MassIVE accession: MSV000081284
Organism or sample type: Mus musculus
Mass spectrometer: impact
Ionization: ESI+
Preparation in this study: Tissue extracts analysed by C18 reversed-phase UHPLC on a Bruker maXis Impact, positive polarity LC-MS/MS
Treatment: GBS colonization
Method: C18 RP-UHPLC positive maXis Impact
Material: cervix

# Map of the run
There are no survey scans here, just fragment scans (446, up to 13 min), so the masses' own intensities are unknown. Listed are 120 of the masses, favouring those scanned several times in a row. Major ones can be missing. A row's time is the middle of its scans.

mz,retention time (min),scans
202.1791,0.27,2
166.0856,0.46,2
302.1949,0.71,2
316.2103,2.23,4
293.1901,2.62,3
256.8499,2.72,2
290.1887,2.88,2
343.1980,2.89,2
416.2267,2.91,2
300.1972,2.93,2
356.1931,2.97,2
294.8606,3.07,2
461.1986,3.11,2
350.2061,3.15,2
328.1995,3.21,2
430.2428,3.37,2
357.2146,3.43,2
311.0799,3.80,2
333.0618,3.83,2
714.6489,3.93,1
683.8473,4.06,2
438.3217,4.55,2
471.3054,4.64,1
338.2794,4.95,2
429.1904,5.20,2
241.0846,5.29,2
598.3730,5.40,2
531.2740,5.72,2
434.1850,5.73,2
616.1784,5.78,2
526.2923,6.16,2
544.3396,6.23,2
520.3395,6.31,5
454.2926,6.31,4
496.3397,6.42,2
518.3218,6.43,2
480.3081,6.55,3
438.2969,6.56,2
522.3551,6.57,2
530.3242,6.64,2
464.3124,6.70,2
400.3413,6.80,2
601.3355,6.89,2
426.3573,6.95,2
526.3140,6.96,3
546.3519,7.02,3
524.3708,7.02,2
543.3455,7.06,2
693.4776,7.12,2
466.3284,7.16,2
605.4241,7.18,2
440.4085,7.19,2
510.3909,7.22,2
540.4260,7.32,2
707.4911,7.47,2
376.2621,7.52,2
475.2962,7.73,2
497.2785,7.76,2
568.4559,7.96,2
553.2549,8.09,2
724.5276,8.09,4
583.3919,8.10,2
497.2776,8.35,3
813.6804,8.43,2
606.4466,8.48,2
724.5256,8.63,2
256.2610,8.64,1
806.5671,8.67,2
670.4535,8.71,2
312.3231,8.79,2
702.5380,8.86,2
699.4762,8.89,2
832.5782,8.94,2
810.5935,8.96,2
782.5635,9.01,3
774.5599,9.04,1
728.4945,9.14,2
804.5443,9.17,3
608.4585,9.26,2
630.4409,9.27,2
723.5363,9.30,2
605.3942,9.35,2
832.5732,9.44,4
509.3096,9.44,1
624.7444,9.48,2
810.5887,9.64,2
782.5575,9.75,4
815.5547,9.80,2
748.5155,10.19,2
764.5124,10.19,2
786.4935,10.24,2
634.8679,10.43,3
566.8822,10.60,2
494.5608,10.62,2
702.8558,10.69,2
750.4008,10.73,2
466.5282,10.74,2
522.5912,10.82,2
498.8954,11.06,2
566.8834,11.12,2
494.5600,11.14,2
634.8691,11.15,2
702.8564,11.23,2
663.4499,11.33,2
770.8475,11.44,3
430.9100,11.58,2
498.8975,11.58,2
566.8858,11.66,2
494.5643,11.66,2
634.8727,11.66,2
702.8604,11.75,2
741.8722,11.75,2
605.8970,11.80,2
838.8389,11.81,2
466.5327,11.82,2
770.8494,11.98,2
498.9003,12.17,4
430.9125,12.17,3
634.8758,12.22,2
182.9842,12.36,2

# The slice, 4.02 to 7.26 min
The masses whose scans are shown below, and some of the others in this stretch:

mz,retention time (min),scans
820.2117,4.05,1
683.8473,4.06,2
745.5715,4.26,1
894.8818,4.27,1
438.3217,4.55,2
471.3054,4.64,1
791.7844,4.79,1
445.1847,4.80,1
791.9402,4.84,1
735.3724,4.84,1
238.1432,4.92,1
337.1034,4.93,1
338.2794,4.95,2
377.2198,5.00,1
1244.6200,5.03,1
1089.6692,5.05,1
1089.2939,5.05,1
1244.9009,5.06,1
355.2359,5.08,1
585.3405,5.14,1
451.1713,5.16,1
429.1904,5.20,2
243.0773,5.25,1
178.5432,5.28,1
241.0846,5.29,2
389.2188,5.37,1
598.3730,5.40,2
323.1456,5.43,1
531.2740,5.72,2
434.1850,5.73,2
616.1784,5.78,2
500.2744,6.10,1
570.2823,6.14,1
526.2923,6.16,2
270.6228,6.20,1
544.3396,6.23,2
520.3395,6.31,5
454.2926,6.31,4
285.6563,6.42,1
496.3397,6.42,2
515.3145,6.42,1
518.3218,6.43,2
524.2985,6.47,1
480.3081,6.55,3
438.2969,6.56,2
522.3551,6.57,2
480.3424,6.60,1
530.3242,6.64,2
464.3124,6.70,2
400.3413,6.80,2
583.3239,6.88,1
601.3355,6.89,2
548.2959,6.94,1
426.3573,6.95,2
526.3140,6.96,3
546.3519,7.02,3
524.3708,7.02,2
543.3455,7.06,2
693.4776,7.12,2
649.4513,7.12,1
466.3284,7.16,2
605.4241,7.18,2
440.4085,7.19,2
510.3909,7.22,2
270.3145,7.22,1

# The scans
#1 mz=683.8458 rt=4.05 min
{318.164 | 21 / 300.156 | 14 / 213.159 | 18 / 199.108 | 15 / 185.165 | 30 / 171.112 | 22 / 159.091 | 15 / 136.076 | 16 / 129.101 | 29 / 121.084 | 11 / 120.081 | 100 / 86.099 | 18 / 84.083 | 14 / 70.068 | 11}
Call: Fragments with one fitting formula: 136.076 C8H10NO+, 120.081 C8H10N+. Possible markers: 136.076 (tyrosine immonium), 120.081 (phenylalanine immonium).

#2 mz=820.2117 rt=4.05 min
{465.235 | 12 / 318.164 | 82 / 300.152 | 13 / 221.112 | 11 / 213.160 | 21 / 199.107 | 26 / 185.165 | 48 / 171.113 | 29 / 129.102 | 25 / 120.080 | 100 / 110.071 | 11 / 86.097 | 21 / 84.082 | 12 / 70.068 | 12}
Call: Fragments with one fitting formula: 120.080 C8H10N+, 110.071 C5H8N3+, 86.097 C5H12N+. Possible markers: 120.080 (phenylalanine immonium), 86.097 (leucine or isoleucine immonium).

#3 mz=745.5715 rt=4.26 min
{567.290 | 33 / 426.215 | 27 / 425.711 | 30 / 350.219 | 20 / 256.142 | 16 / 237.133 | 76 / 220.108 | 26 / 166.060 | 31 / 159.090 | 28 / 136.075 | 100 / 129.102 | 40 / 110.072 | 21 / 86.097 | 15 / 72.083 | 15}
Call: Fragments with one fitting formula: 86.097 C5H12N+. Possible markers: 86.097 (leucine or isoleucine immonium).

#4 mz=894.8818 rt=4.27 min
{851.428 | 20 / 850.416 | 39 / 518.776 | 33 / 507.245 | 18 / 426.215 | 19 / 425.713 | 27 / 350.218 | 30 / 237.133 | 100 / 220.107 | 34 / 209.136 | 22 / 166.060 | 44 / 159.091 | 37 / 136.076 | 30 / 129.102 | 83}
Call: Fragments with one fitting formula: 159.091 C10H11N2+. Possible markers: 159.091 (tryptophan immonium).

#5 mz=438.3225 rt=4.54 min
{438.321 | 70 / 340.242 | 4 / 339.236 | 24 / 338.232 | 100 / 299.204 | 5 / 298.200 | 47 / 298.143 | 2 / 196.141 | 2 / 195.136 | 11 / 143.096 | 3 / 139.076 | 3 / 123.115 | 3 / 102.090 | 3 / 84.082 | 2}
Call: Candidate ion formulas, none certain: C25H44NO5+ 0.32.

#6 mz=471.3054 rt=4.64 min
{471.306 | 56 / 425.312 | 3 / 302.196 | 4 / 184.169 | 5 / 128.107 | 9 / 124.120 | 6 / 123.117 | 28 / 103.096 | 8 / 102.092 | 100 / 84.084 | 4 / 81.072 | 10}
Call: C24H43N2O7+; most likely C24H42N2O7 as [M+H]+. No structure assigned.
Peak assignments:
  471.306 = C24H43N2O7+ (precursor)
  302.196 = C15H28NO5+ (loss of C9H15NO2)
  184.169 = C11H22NO+
  128.107 = C7H14NO+
  123.117 = C9H15+
  102.092 = C5H12NO+

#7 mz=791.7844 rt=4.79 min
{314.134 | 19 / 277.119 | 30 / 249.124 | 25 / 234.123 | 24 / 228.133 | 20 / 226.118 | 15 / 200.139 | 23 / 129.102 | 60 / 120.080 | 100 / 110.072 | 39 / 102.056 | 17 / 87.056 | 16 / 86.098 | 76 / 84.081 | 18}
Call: Fragments with one fitting formula: 120.080 C8H10N+, 102.056 C4H8NO2+, 87.056 C3H7N2O+, 84.081 C5H10N+. Possible markers: 120.080 (phenylalanine immonium), 84.081 (lysine or pipecolate immonium).

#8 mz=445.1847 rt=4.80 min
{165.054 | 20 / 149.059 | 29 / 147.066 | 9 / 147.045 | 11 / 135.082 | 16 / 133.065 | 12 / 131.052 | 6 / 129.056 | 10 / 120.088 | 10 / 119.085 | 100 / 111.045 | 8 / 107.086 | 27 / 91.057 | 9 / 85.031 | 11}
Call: C24H29O8+; most likely C24H28O8 as [M+H]+. No structure assigned.
Peak assignments:
  165.054 = C9H9O3+
  149.059 = C9H9O2+
  147.066 = C6H11O4+
  147.045 = C9H7O2+
  133.065 = C9H9O+
  119.085 = C9H11+
  111.045 = C6H7O2+
  107.086 = C8H11+

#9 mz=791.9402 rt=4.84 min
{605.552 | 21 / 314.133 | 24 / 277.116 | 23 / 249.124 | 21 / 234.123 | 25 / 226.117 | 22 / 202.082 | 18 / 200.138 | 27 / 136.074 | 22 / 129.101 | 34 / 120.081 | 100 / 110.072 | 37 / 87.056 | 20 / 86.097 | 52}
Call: Fragments with one fitting formula: 120.081 C8H10N+, 87.056 C3H7N2O+, 86.097 C5H12N+. Possible markers: 120.081 (phenylalanine immonium).

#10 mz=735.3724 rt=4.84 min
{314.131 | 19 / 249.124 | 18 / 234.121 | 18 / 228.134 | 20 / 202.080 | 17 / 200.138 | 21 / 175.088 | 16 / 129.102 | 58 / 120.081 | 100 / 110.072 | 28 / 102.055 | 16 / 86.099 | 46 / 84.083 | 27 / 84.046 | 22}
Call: Fragments with one fitting formula: 120.081 C8H10N+, 102.055 C4H8NO2+. Possible markers: 120.081 (phenylalanine immonium).

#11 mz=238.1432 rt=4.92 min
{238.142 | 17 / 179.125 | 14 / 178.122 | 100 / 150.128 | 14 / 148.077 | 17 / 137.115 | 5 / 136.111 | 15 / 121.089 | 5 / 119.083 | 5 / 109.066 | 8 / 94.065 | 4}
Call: C13H20NO3+; most likely C13H19NO3 as [M+H]+. No structure assigned.
Peak assignments:
  238.142 = C13H20NO3+ (precursor)
  178.122 = C11H16NO+ (loss of C2H4O2)
  150.128 = C10H16N+ (loss of C3H4O3)
  148.077 = C9H10NO+ (loss of C4H10O2)
  136.111 = C9H14N+ (loss of C4H6O3)
  94.065 = C6H8N+ (loss of C7H12O3)

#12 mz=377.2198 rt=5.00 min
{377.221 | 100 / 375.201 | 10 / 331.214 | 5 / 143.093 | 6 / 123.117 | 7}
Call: Best ion formula, uncertain: C22H30N2NaO2+. Another ion of the same compound would help confirm this.

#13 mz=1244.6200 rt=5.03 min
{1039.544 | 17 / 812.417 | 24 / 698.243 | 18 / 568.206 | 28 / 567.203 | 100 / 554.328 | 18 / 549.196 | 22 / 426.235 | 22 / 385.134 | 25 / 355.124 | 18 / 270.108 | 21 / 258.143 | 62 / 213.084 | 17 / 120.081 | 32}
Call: Fragments with one fitting formula: 120.081 C8H10N+. Possible markers: 120.081 (phenylalanine immonium).

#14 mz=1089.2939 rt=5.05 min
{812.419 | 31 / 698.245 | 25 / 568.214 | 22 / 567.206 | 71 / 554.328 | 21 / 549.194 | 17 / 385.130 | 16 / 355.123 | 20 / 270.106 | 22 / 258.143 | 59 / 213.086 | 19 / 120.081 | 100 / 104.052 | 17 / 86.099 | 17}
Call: Fragments with one fitting formula: 120.081 C8H10N+. Possible markers: 120.081 (phenylalanine immonium).

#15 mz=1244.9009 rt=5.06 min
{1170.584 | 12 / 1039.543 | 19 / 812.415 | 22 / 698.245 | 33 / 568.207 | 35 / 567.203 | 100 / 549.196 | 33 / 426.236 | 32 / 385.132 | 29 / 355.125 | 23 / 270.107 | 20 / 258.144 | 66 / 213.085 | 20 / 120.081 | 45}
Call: Fragments with one fitting formula: 120.081 C8H10N+. Possible markers: 120.081 (phenylalanine immonium).

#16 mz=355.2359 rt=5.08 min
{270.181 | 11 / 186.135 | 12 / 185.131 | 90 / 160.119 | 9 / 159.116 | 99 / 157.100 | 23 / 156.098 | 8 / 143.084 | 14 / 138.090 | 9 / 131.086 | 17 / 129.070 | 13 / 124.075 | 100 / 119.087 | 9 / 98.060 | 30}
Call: Best ion formula, uncertain: C22H31N2O2+.
Peak assignments:
  159.116 = C12H15+ (loss of C10H16N2O2)
  157.100 = C12H13+ (loss of C10H18N2O2)
  138.090 = C8H12NO+
  131.086 = C10H11+
  129.070 = C10H9+
  124.075 = C7H10NO+
  98.060 = C5H8NO+

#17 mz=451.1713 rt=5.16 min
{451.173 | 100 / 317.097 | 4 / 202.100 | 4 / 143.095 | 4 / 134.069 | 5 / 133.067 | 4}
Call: The ion is C24H28NaO7+. Another ion of the same compound would help confirm this.

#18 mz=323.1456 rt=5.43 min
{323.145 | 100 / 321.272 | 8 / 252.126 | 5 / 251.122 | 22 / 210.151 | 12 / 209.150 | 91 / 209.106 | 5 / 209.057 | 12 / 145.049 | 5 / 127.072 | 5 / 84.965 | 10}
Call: Best ion formula, uncertain: C15H24NaO6+. A better scan would help confirm this.

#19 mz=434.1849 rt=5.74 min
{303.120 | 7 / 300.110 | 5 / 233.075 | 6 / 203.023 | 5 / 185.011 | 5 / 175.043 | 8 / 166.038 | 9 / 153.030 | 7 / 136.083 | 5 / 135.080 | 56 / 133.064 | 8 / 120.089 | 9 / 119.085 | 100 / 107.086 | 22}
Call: Fragments with one fitting formula: 119.085 C9H11+, 107.086 C8H11+.

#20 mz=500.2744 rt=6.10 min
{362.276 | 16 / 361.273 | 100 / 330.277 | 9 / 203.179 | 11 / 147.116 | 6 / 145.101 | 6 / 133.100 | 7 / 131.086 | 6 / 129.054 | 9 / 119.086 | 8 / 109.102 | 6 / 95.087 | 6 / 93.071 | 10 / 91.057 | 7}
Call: Fragments with one fitting formula: 145.101 C11H13+, 131.086 C10H11+, 119.086 C9H11+, 109.102 C8H13+.

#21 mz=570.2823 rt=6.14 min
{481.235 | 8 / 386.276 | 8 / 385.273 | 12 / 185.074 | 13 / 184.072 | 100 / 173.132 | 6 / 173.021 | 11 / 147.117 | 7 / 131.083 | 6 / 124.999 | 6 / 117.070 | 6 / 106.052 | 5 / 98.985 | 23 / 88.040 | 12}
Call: A weak lead: LPS 22:6, C28H44NO9P, [M+H]+.
Peak assignments:
  481.235 = C25H38O7P+ (loss of C3H7NO2)
  184.072 = C5H15NO4P+
  173.132 = C13H17+
  173.021 = C3H10O6P+
  147.117 = C11H15+
  117.070 = C9H9+
  98.985 = H4O4P+
  88.040 = C3H6NO2+

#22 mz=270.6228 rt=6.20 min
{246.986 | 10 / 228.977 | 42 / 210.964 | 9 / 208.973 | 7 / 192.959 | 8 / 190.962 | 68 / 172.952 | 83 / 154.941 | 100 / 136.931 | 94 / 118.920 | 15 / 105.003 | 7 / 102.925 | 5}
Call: Reads as inorganic or metal-containing ion.

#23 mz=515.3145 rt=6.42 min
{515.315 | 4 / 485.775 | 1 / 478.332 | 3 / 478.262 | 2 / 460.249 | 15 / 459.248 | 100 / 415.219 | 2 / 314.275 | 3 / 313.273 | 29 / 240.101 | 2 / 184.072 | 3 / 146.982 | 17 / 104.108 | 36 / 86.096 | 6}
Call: Fragments with one fitting formula: 104.108 C5H14NO+, 86.096 C5H12N+. Possible markers: 104.108 (choline).

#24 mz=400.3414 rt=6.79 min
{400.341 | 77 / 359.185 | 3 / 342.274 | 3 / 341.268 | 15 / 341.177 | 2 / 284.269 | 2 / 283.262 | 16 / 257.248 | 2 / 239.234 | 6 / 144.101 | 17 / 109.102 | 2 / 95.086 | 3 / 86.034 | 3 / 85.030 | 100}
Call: The ion is C23H46NO4+. A better scan would help confirm this.

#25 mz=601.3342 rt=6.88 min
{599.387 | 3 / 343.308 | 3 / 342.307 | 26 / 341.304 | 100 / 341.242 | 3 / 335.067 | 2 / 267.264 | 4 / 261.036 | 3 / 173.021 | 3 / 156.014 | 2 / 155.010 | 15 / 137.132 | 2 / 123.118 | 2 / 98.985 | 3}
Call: Probably LPI 18:0, C27H53O12P, as [M+H]+.
Peak assignments:
  341.304 = C21H41O3+
  155.010 = C3H8O5P+

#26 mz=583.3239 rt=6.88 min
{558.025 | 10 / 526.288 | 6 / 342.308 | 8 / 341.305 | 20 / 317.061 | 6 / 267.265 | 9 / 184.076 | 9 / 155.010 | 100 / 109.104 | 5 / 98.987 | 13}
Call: Probably LPI 18:0, C27H53O12P, as [M+H-H2O]+.
Peak assignments:
  341.305 = C21H41O3+
  155.010 = C3H8O5P+

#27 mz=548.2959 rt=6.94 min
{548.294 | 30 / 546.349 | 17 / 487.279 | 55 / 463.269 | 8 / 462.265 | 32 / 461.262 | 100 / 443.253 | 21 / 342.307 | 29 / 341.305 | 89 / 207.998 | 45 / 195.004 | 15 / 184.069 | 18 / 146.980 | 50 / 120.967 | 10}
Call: A weak lead: LPS 18:0, C24H48NO9P, [M+Na]+.
Peak assignments:
  548.294 = C24H48NNaO9P+ (precursor)
  487.279 = C23H45NaO7P+ (loss of CH3NO2)
  461.262 = C21H43NaO7P+ (loss of C3H5NO2)
  341.305 = C21H41O3+
  207.998 = C3H8NNaO6P+
  146.980 = C3HNO6+•

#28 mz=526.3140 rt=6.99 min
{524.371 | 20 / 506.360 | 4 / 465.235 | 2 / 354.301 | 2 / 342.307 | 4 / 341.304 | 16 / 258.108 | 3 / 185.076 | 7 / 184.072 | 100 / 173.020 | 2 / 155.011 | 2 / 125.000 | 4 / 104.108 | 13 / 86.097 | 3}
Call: Comes out with scan 27, and the two masses fit one molecule, C24H48NO9P, as [M+Na]+ there and [M+H]+ here. A weak lead: LPS 18:0, C24H48NO9P, [M+H]+.
Peak assignments:
  341.304 = C21H41O3+ (loss of C3H8NO6P)
  184.072 = C5H15NO4P+
  104.108 = C5H14NO+

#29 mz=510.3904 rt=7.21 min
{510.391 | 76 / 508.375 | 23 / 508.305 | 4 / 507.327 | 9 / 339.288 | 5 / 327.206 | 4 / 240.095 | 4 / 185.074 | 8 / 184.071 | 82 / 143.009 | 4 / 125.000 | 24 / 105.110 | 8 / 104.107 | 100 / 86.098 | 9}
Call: C26H57NO6P+; most likely C26H56NO6P as [M+H]+. No structure assigned. Likely class: Glycerophospholipids. A better scan would help confirm this.
Peak assignments:
  510.391 = C26H57NO6P+ (precursor)
  125.000 = C2H6O4P+
  104.107 = C5H14NO+

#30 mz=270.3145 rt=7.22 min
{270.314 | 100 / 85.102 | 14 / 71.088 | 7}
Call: The ion is C18H40N+. Likely class: Organonitrogen compounds.
Peak assignments:
  270.314 = C18H40N+ (precursor)
  85.102 = C6H13+ (loss of C12H27N)

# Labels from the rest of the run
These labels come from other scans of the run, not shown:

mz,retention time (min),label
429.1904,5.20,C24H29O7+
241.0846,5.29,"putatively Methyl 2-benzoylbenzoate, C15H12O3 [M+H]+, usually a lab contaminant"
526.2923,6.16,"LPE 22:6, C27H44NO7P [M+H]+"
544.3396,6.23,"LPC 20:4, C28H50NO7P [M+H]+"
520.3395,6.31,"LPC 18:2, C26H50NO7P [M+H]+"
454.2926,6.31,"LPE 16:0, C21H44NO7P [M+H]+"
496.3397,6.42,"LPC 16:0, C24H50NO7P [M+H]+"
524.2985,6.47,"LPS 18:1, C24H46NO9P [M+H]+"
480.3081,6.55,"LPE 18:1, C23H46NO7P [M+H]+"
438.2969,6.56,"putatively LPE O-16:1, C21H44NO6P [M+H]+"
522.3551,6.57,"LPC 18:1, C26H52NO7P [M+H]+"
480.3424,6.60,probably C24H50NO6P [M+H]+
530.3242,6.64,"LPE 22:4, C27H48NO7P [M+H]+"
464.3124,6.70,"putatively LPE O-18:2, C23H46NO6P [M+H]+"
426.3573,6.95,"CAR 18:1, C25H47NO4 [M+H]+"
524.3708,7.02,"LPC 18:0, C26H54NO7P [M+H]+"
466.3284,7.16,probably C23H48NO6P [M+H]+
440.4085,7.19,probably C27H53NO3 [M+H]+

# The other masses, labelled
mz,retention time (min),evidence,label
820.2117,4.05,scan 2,unassigned
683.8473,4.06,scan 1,unassigned
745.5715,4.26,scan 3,unassigned
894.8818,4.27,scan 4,unassigned
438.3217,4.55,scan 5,unassigned
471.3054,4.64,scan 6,probably C24H42N2O7 [M+H]+
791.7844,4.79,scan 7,unassigned
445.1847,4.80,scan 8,probably C24H28O8 [M+H]+
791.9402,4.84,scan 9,unassigned
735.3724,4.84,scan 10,unassigned
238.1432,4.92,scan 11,probably C13H19NO3 [M+H]+
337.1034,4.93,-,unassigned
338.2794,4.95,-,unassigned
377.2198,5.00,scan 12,tentatively C22H30N2NaO2+
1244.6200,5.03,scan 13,unassigned
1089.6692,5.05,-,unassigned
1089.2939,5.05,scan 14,unassigned
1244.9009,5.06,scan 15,unassigned
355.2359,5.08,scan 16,tentatively C22H31N2O2+
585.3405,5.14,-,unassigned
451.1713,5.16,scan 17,probably C24H28NaO7+
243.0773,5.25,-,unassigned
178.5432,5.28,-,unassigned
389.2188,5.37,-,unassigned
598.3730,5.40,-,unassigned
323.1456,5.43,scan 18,tentatively C15H24NaO6+
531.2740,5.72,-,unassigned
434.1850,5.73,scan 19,unassigned
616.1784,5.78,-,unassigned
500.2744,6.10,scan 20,unassigned
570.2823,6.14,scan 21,"tentatively LPS 22:6, C28H44NO9P [M+H]+"
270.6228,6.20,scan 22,probably an inorganic or metal-containing ion
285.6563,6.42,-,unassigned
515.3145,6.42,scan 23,unassigned
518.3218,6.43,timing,probably [M+Na]+ of the molecule that gives 496.3397 (LPC 16:0)
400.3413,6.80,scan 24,probably C23H46NO4+
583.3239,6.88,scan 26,"likely LPI 18:0, C27H53O12P [M+H-H2O]+"
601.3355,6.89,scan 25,"likely LPI 18:0, C27H53O12P [M+H]+"
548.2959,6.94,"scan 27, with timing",probably [M+Na]+ of the molecule that gives 526.3140 (tentatively LPS 18:0)
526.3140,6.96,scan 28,"tentatively LPS 18:0, C24H48NO9P [M+H]+"
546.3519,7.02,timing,probably [M+Na]+ of the molecule that gives 524.3708 (LPC 18:0)
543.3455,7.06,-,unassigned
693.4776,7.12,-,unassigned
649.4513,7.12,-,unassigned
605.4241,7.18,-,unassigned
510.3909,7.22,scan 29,probably C26H56NO6P [M+H]+
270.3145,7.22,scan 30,C18H40N+

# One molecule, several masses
- At 6.42 min, 2 masses probably come from one molecule, LPC 16:0 (C24H50NO7P): 496.3397 [M+H]+ and 518.3218 [M+Na]+.
- At 6.96 min, 2 masses probably come from one molecule, tentatively LPS 18:0 (C24H48NO9P): 526.3140 [M+H]+ and 548.2959 [M+Na]+.
- At 7.02 min, 2 masses probably come from one molecule, LPC 18:0 (C26H54NO7P): 524.3708 [M+H]+ and 546.3519 [M+Na]+.